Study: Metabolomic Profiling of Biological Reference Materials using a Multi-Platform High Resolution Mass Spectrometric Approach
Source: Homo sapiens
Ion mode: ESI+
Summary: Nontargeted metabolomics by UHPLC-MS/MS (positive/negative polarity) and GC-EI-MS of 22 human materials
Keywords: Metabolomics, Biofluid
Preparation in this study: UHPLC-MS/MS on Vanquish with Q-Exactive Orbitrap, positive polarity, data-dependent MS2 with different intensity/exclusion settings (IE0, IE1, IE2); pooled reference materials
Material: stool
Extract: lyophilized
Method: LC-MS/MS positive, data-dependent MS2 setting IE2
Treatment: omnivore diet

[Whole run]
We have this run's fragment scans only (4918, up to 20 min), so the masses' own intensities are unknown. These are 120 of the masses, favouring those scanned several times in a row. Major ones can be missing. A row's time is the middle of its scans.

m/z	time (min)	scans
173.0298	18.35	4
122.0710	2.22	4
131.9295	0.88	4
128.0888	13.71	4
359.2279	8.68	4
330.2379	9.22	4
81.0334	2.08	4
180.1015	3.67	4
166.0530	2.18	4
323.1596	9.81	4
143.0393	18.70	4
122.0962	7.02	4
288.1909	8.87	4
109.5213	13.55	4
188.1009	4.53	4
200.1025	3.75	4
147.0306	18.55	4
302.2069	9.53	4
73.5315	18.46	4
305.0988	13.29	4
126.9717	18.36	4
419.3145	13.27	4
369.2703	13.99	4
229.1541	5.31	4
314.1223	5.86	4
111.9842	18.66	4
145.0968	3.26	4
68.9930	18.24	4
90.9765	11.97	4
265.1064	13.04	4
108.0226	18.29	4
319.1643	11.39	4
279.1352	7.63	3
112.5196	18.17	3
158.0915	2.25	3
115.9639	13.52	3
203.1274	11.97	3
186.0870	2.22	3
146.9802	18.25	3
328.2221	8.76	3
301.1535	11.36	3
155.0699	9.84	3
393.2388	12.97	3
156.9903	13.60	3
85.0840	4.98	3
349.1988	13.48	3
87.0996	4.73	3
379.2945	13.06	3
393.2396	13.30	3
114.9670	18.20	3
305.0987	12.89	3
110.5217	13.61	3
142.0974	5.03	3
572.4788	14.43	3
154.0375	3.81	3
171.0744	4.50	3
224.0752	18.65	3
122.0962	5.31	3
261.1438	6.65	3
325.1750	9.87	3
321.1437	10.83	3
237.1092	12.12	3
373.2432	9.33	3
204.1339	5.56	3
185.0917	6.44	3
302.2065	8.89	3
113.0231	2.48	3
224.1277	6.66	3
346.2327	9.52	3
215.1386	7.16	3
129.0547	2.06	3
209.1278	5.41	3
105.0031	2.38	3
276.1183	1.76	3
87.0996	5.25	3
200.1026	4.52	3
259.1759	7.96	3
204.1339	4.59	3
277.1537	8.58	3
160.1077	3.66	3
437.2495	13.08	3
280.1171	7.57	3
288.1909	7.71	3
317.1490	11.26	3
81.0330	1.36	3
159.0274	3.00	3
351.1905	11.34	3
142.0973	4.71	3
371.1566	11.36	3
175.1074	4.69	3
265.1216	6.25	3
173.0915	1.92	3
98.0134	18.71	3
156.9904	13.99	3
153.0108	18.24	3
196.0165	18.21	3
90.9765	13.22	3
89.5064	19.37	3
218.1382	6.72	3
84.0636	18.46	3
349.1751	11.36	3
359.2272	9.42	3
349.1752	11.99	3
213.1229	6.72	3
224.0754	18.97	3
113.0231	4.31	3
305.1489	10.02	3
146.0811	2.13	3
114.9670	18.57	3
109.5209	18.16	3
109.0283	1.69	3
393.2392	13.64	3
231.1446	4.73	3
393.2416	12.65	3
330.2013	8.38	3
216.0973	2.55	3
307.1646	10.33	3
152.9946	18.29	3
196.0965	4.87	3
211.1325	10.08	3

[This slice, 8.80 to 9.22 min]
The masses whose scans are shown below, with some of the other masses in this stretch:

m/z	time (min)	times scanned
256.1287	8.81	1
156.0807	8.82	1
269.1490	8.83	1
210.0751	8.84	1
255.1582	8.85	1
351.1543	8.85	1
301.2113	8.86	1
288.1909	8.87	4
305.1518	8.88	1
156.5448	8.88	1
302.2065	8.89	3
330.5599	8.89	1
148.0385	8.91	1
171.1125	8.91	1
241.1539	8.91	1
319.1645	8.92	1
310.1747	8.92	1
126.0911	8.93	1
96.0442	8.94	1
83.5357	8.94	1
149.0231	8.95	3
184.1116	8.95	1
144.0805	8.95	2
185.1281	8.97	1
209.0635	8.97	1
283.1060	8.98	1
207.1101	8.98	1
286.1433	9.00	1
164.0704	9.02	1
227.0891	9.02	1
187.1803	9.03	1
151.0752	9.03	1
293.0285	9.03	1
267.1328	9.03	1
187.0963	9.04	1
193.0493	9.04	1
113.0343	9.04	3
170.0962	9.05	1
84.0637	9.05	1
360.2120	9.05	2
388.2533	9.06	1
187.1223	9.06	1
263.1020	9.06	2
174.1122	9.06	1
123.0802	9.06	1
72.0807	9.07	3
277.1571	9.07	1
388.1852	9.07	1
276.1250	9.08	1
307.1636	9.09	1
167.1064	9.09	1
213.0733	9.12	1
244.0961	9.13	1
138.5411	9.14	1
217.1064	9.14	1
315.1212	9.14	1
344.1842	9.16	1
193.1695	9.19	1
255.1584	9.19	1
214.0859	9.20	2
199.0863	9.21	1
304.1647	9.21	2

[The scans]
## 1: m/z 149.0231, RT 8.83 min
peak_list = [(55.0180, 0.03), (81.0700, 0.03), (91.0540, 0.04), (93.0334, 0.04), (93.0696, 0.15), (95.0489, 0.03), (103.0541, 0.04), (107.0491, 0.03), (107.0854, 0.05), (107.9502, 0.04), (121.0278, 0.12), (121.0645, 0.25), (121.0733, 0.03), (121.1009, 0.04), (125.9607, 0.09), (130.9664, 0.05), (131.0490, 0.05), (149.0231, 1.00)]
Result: Composition C8H5O3+; not identified further.

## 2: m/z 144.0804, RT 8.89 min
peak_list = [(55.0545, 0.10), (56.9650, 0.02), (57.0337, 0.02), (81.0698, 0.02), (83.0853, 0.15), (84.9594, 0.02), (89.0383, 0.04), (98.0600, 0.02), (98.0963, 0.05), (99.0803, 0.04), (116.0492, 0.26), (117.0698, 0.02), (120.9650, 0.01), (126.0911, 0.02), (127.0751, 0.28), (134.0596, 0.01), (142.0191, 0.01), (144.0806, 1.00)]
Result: Composition C10H10N+; not identified further. Another ion of the same compound would help confirm this.

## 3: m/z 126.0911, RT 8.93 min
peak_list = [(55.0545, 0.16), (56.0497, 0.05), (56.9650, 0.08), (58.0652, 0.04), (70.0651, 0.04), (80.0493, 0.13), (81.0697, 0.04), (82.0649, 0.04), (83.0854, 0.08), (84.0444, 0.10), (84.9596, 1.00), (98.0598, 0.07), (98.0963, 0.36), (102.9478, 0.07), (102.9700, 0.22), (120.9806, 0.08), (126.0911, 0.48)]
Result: Composition C7H12NO+; not identified further.

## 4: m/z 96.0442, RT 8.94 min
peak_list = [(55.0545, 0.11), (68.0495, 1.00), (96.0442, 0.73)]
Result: C5H6NO+; most likely C5H5NO as [M+H]+. No structure assigned. Estimated probability 0.99.
Assigned peaks: 68.0495: C4H6N+ (CO lost) | 96.0442: C5H6NO+ precursor
Structure candidates for C5H5NO [M+H]+, most likely first: 1H-Pyrrole-2-carbaldehyde, O=Cc1ccc[nH]1 33% | something else 67%

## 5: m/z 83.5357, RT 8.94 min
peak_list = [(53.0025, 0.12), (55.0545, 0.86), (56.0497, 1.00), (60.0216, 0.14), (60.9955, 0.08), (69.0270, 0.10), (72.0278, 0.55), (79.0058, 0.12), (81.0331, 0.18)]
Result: Unknown.

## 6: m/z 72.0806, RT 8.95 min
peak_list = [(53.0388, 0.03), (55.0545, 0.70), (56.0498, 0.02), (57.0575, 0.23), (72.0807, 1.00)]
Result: Composition C4H10N+; not identified further. Estimated probability 1.00.
Assigned peaks: 55.0545: C4H7+ (NH3 lost) | 72.0807: C4H10N+ precursor

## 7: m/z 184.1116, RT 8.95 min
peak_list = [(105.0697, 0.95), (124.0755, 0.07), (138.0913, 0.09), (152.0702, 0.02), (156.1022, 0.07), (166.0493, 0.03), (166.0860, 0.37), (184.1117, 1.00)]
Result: C13H14N+; most likely C13H14N as [M]+. No structure assigned. Estimated probability 0.96.
Assigned peaks: 105.0697: C8H9+ (C5H5N lost) | 184.1117: C13H14N+ precursor
Structure candidates for C13H14N [M]+, most likely first: 1-[(3-methylphenyl)methyl]pyridin-1-ium, Cc1cccc(C[n+]2ccccc2)c1 18% | 1-(2-phenylethyl)pyridin-1-ium, c1ccc(CC[n+]2ccccc2)cc1 14% | 1-[(2-methylphenyl)methyl]pyridin-1-ium, Cc1ccccc1C[n+]1ccccc1 8% | something else 60%

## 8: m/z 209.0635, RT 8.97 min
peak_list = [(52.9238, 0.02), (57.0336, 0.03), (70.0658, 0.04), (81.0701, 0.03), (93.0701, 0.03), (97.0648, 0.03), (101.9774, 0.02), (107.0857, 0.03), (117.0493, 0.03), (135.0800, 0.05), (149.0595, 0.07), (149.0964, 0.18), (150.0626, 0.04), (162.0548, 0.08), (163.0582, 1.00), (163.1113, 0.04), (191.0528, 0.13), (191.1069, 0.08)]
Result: Best ion formula, uncertain: C10H10NO4+. The selected precursor is its M+1 isotope peak.

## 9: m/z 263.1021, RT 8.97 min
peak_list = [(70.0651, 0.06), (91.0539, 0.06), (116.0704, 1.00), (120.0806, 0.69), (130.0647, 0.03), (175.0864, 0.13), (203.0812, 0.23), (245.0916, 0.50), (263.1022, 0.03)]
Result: [M+H]+ of C13H14N2O4; a weak lead is O=C(O)CC1NC(=O)C(Cc2ccccc2)NC1=O or something close to it. Estimated probability 0.66. Class: Carboxylic acids and derivatives.
Assigned peaks: 70.0651: C4H8N+ (C9H7NO4 lost) | 91.0539: C7H7+ (C6H8N2O4 lost) | 116.0704: C5H10NO2+ (C8H5NO2 lost) | 120.0806: C8H10N+ (C5H5NO4 lost) | 175.0864: C10H11N2O+ (C3H4O3 lost) | 203.0812: C11H11N2O2+ (C2H4O2 lost) | 245.0916: C13H13N2O3+ (H2O lost) | 263.1022: C13H15N2O4+ precursor

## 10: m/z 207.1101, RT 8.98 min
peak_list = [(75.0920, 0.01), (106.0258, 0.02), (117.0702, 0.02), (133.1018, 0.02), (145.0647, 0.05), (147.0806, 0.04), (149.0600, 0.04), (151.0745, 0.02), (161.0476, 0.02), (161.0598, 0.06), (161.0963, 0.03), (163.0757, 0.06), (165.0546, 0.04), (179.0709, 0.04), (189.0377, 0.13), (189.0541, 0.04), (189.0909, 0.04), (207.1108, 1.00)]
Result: Composition C9H16N2NaO2+; not identified further. Another ion of the same compound would help confirm this.

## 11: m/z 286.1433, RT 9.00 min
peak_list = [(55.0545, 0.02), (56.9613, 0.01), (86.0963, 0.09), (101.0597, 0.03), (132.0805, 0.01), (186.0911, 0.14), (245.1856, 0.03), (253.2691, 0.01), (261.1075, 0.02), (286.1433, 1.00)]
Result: Composition C17H20NO3+; not identified further. Estimated probability 1.00.
Assigned peaks: 55.0545: C4H7+ | 86.0963: C5H12N+ | 101.0597: C5H9O2+ (C12H11NO lost) | 132.0805: C9H10N+ (C8H10O3 lost) | 186.0911: C12H12NO+ (C5H8O2 lost) | 286.1433: C17H20NO3+ precursor

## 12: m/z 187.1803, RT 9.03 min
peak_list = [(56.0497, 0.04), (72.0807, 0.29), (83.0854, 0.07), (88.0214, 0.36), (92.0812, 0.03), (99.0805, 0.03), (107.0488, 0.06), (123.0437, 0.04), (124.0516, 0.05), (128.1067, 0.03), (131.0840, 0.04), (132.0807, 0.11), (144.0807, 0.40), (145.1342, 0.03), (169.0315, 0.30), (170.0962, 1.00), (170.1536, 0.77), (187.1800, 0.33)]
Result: C10H23N2O+; most likely C10H22N2O as [M+H]+. No structure assigned.

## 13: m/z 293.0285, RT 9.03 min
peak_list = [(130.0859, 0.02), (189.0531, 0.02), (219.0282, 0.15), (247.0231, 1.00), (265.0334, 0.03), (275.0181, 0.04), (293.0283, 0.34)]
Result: C13H9O8+; most likely C13H8O8 as [M+H]+. No structure assigned. Estimated probability 0.87.
Assigned peaks: 219.0282: C11H7O5+ (C2H2O3 lost) | 247.0231: C12H7O6+ (CH2O2 lost) | 293.0283: C13H9O8+ precursor
Structure candidates for C13H8O8 [M+H]+, most likely first: Brevifolincarboxylic acid, O=C1CC(C(=O)O)c2c1oc(=O)c1cc(O)c(O)c(O)c21 13% | O=C(O)Cc1c2c3c(cc(O)c(O)c3oc1=O)C(=O)OC2 4% | O=C1CC(C(=O)O)c2oc3c(O)c(O)c(O)cc3c(=O)c21 4% | something else 79%

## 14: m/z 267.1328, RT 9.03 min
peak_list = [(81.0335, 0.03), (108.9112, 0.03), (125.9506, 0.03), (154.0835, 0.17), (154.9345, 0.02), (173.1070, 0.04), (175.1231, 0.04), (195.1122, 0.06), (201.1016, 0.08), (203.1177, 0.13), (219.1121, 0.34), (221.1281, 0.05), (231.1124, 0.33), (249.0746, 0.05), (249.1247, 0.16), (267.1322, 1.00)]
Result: Composition C13H19N2O4+; not identified further. This scan alone may not settle the call. Estimated probability 0.90.
Assigned peaks: 81.0335: C5H5O+ (C8H14N2O3 lost) | 173.1070: C11H13N2+ (C2H6O4 lost) | 175.1231: C11H15N2+ (C2H4O4 lost) | 195.1122: C10H15N2O2+ (C3H4O2 lost) | 201.1016: C12H13N2O+ | 203.1177: C12H15N2O+ (CH2O2 + H2O lost) | 219.1121: C12H15N2O2+ (CH4O2 lost) | 221.1281: C12H17N2O2+ (CH2O2 lost) | 231.1124: C13H15N2O2+ (2 H2O lost) | 267.1322: C13H19N2O4+ precursor

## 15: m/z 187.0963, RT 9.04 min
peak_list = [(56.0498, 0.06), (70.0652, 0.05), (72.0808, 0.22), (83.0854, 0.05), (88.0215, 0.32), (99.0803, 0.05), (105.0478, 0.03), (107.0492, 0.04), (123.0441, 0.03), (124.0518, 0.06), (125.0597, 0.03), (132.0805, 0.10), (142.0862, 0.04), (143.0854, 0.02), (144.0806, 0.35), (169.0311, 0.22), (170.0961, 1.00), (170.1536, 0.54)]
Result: Best ion formula, uncertain: C9H15O4+. This scan alone may not settle the call. Much of the strong signal is not assigned to this ion.

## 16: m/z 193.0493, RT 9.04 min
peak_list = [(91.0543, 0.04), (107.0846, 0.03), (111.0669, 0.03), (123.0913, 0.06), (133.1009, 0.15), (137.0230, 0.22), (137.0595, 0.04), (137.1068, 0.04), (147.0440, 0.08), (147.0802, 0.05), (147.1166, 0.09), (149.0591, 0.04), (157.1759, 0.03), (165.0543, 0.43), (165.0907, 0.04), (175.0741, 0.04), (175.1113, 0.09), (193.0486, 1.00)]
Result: Composition C10H9O4+; not identified further. Estimated probability 0.97.
Assigned peaks: 91.0543: C7H7+ (C3H2O4 lost) | 137.0230: C7H5O3+ (C3H4O lost) | 137.0595: C8H9O2+ (C2O2 lost) | 147.0440: C9H7O2+ (CH2O2 lost) | 149.0591: C9H9O2+ (CO2 lost) | 165.0543: C9H9O3+ (CO lost) | 193.0486: C10H9O4+ precursor

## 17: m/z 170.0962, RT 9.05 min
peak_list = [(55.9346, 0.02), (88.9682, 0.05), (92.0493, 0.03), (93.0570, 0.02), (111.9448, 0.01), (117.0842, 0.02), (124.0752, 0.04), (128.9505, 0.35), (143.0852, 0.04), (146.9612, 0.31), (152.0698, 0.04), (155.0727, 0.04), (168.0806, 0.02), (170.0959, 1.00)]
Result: Best ion formula, uncertain: C12H12N+.

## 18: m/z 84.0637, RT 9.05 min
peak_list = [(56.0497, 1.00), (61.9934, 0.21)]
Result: C4H7N2+; most likely C4H6N2 as [M+H]+. No structure assigned. The selected precursor is its M+1 isotope peak. Estimated probability 0.75.

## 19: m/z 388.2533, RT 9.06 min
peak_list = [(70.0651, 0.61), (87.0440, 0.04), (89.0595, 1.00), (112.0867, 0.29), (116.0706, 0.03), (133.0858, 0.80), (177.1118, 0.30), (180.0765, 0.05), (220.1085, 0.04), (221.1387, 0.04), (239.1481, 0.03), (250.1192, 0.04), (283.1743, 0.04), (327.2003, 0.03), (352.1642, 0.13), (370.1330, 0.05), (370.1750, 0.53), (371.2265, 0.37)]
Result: Composition C16H38NO9+; not identified further. Estimated probability 0.99. Class: Organooxygen compounds.
Assigned peaks: 87.0440: C4H7O2+ | 89.0595: C4H9O2+ | 133.0858: C6H13O3+ | 177.1118: C8H17O4+ | 283.1743: C12H27O7+ (C4H11NO2 lost) | 371.2265: C16H35O9+ (NH3 lost)

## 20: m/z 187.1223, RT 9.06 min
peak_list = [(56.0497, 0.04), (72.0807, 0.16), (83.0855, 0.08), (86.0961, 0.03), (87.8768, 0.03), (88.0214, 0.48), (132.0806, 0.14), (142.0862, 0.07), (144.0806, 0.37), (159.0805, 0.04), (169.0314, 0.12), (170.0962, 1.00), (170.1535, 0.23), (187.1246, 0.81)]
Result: Losses from the precursor: NH3 to 170.0962. Small ions: 170.0962 C12H12N+, 144.0806 C10H10N+, 132.0806 C9H10N+, 83.0855 C6H11+, 72.0807 C4H10N+.

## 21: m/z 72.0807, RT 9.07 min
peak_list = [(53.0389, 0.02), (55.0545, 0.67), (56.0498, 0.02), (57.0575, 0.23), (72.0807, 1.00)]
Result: C4H10N+; most likely C4H9N as [M+H]+. No structure assigned. Estimated probability 0.92.
Assigned peaks: 55.0545: C4H7+ (NH3 lost) | 72.0807: C4H10N+ precursor
Structure candidates, most likely first: Pyrrolidine, C1CCNC1 as [M+H]+ 19% | 1-amino-2-methylpropan-2-ol, CC(C)(O)CN as [M+H-H2O]+ 5% | something else 76%

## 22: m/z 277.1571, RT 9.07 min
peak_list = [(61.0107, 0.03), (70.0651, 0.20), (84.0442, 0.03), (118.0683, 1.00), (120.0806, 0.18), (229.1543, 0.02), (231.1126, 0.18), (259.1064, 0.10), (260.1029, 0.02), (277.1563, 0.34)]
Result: C12H25N2O3S+; most likely C12H24N2O3S as [M+H]+. No structure assigned. Estimated probability 0.94. Class: Carboxylic acids and derivatives.
Assigned peaks: 70.0651: C4H8N+ | 118.0683: C5H12NS+ (C7H13NO3 lost) | 120.0806: C8H10N+ | 277.1563: C12H25N2O3S+ precursor
Structure candidates for C12H24N2O3S [M+H]+, most likely first: CCC(C)C(NC(=O)C(CCSC)NC)C(=O)O (in silico) 15% | CNC(CCSC)C(=O)NC(CC(C)C)C(=O)O (in silico) 4% | something else 81%

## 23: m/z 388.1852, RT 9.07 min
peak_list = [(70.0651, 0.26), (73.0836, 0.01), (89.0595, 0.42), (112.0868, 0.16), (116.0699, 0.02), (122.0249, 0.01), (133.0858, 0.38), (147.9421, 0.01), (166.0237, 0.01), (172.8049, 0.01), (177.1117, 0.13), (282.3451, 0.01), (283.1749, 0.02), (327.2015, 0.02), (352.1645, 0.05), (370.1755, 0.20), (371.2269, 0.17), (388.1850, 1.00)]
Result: Losses from the precursor: H2O to 370.1755, 2 H2O to 352.1645. Candidate ion formulas, none certain: C20H26N3O5+, score 0.85. The first would be C20H25N3O5 as [M+H]+. Assuming C20H26N3O5+: assigned product ions: 370.1755 C20H24N3O4+, 352.1645 C20H22N3O3+, 116.0699 C5H10NO2+, 112.0868 C5H10N3+, 70.0651 C4H8N+.

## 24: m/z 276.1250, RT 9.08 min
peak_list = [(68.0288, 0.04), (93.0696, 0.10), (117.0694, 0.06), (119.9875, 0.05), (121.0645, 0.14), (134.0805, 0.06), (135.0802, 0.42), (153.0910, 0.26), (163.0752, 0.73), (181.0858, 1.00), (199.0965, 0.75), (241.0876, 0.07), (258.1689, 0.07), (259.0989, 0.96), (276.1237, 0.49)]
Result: C12H22NO4S+; most likely C12H18O4S as [M+NH4]+. No structure assigned. Estimated probability 0.91.
Assigned peaks: 93.0696: C7H9+ (C5H13NO4S lost) | 117.0694: C9H9+ | 121.0645: C8H9O+ | 135.0802: C9H11O+ | 153.0910: C9H13O2+ (C3H9NO2S lost) | 163.0752: C10H11O2+ | 181.0858: C10H13O3+ | 199.0965: C10H15O4+ (C2H7NS lost) | 259.0989: C12H19O4S+ (NH3 lost) | 276.1237: C12H22NO4S+ precursor

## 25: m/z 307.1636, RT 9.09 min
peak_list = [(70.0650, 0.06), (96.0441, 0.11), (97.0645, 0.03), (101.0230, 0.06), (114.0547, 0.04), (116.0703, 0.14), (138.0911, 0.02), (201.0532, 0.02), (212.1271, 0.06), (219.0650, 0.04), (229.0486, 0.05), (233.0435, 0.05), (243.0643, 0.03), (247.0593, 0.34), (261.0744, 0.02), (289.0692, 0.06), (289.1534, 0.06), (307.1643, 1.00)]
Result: Losses from the precursor: H2O to 289.1534. Small ions: 138.0911 C8H12NO+, 116.0703 C5H10NO2+, 114.0547 C5H8NO2+, 101.0230 C4H5O3+, 97.0645 C6H9O+, 96.0441 C5H6NO+, 70.0650 C4H8N+. Commonly read as 70.0650 (proline immonium), though other structures fit.

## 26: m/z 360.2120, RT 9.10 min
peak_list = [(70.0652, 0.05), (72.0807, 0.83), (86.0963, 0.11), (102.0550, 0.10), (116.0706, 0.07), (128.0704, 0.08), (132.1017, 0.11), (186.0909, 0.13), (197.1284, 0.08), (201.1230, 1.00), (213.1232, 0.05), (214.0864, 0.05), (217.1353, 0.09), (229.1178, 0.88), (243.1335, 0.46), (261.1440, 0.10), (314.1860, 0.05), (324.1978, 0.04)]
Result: C16H30N3O6+; most likely C16H29N3O6 as [M+H]+. No structure assigned. Estimated probability 0.93.
Assigned peaks: 70.0652: C4H8N+ | 72.0807: C4H10N+ | 86.0963: C5H12N+ | 102.0550: C4H8NO2+ | 116.0706: C5H10NO2+ | 128.0704: C6H10NO2+ | 132.1017: C6H14NO2+ | 186.0909: C12H12NO+ | 197.1284: C10H17N2O2+ (C6H13NO4 lost) | 201.1230: C9H17N2O3+ (C7H13NO3 lost) | 213.1232: C10H17N2O3+ (C6H13NO3 lost) | 214.0864: C13H12NO2+ | 229.1178: C10H17N2O4+ (C6H13NO2 lost) | 243.1335: C11H19N2O4+ (C5H11NO2 lost) | 261.1440: C11H21N2O5+ (C5H9NO lost)
Structure candidates for C16H29N3O6 [M+H]+, most likely first: Val-Glu-Ile, CCC(C)C(NC(=O)C(CCC(=O)O)NC(=O)C(N)C(C)C)C(=O)O 7% | Glu-Val-Ile, CCC(C)C(NC(=O)C(NC(=O)C(N)CCC(=O)O)C(C)C)C(=O)O 3% | something else 90%

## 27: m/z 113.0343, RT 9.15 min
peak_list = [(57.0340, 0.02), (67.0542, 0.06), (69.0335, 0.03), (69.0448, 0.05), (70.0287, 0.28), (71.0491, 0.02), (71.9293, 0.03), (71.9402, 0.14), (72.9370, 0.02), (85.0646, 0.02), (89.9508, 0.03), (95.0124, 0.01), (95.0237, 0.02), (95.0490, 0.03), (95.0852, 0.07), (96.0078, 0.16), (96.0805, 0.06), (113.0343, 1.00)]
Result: Tentatively Uracil, O=c1cc[nH]c(=O)[nH]1 (C4H4N2O2, [M+H]+). Estimated probability 0.63.
Assigned peaks: 57.0340: C3H5O+ (CN2O lost) | 69.0448: C3H5N2+ (CO2 lost) | 70.0287: C3H4NO+ (HNCO lost) | 95.0237: C4H3N2O+ (H2O lost) | 96.0078: C4H2NO2+ (NH3 lost) | 113.0343: C4H5N2O2+ precursor
Structure candidates for C4H4N2O2 [M+H]+, most likely first: Uracil, O=c1cc[nH]c(=O)[nH]1 63% | something else 37%

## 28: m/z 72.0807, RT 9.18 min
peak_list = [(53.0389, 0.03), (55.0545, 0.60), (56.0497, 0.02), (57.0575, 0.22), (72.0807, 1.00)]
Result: Composition C4H10N+; not identified further. May be an in-source fragment. Estimated probability 1.00.
Assigned peaks: 55.0545: C4H7+ (NH3 lost) | 72.0807: C4H10N+ precursor

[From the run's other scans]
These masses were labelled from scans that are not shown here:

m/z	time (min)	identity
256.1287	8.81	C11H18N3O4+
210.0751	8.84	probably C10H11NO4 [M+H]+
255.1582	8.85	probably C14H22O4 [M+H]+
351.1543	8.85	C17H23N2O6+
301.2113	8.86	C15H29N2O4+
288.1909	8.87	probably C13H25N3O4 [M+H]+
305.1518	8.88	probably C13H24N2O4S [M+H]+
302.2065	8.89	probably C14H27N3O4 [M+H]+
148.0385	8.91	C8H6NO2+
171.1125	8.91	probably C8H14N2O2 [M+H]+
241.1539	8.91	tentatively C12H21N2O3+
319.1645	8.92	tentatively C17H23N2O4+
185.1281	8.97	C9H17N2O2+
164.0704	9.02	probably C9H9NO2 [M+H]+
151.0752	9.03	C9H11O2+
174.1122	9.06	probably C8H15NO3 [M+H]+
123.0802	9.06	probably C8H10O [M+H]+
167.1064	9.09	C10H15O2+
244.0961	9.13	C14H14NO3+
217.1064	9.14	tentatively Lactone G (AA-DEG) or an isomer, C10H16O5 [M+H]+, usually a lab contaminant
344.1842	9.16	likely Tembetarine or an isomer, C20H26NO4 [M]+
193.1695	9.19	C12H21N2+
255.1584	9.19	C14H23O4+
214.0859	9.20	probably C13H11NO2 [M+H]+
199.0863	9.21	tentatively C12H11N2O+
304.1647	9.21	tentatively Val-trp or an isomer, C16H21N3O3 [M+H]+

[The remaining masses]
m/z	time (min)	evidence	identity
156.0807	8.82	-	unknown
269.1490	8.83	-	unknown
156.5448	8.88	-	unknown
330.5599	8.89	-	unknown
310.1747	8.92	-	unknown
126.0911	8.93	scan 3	probably C7H12NO+
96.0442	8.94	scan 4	probably C5H5NO [M+H]+
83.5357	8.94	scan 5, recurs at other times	unknown (perhaps background, or a peak's tail)
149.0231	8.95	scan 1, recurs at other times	probably C8H5O3+ (perhaps background, or a peak's tail)
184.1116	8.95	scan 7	probably C13H14N [M]+
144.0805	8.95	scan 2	probably C10H10N+
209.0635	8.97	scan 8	perhaps an isotope peak of C10H10NO4+
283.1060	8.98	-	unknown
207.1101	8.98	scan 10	probably C9H16N2NaO2+
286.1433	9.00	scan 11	C17H20NO3+
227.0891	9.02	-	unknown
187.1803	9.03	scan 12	probably C10H22N2O [M+H]+
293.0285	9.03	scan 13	probably C13H8O8 [M+H]+
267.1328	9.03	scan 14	probably C13H19N2O4+
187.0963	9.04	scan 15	tentatively C9H15O4+ (the spectrum may be mixed)
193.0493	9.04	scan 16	C10H9O4+
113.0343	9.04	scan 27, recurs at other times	tentatively Uracil, C4H4N2O2 [M+H]+ (perhaps background, or a peak's tail)
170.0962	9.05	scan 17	tentatively C12H12N+
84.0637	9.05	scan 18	perhaps an isotope peak of C4H7N2+
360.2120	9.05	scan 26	probably C16H29N3O6 [M+H]+
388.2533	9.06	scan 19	C16H38NO9+
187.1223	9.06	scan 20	unknown
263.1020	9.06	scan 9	tentatively O=C(O)CC1NC(=O)C(Cc2ccccc2)NC1=O or an isomer, C13H14N2O4 [M+H]+
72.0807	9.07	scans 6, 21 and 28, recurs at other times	probably C4H9N [M+H]+ (perhaps background, or a peak's tail)
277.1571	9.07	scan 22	probably C12H24N2O3S [M+H]+
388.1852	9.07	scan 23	unknown
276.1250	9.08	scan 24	probably C12H18O4S [M+NH4]+
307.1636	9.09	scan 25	unknown
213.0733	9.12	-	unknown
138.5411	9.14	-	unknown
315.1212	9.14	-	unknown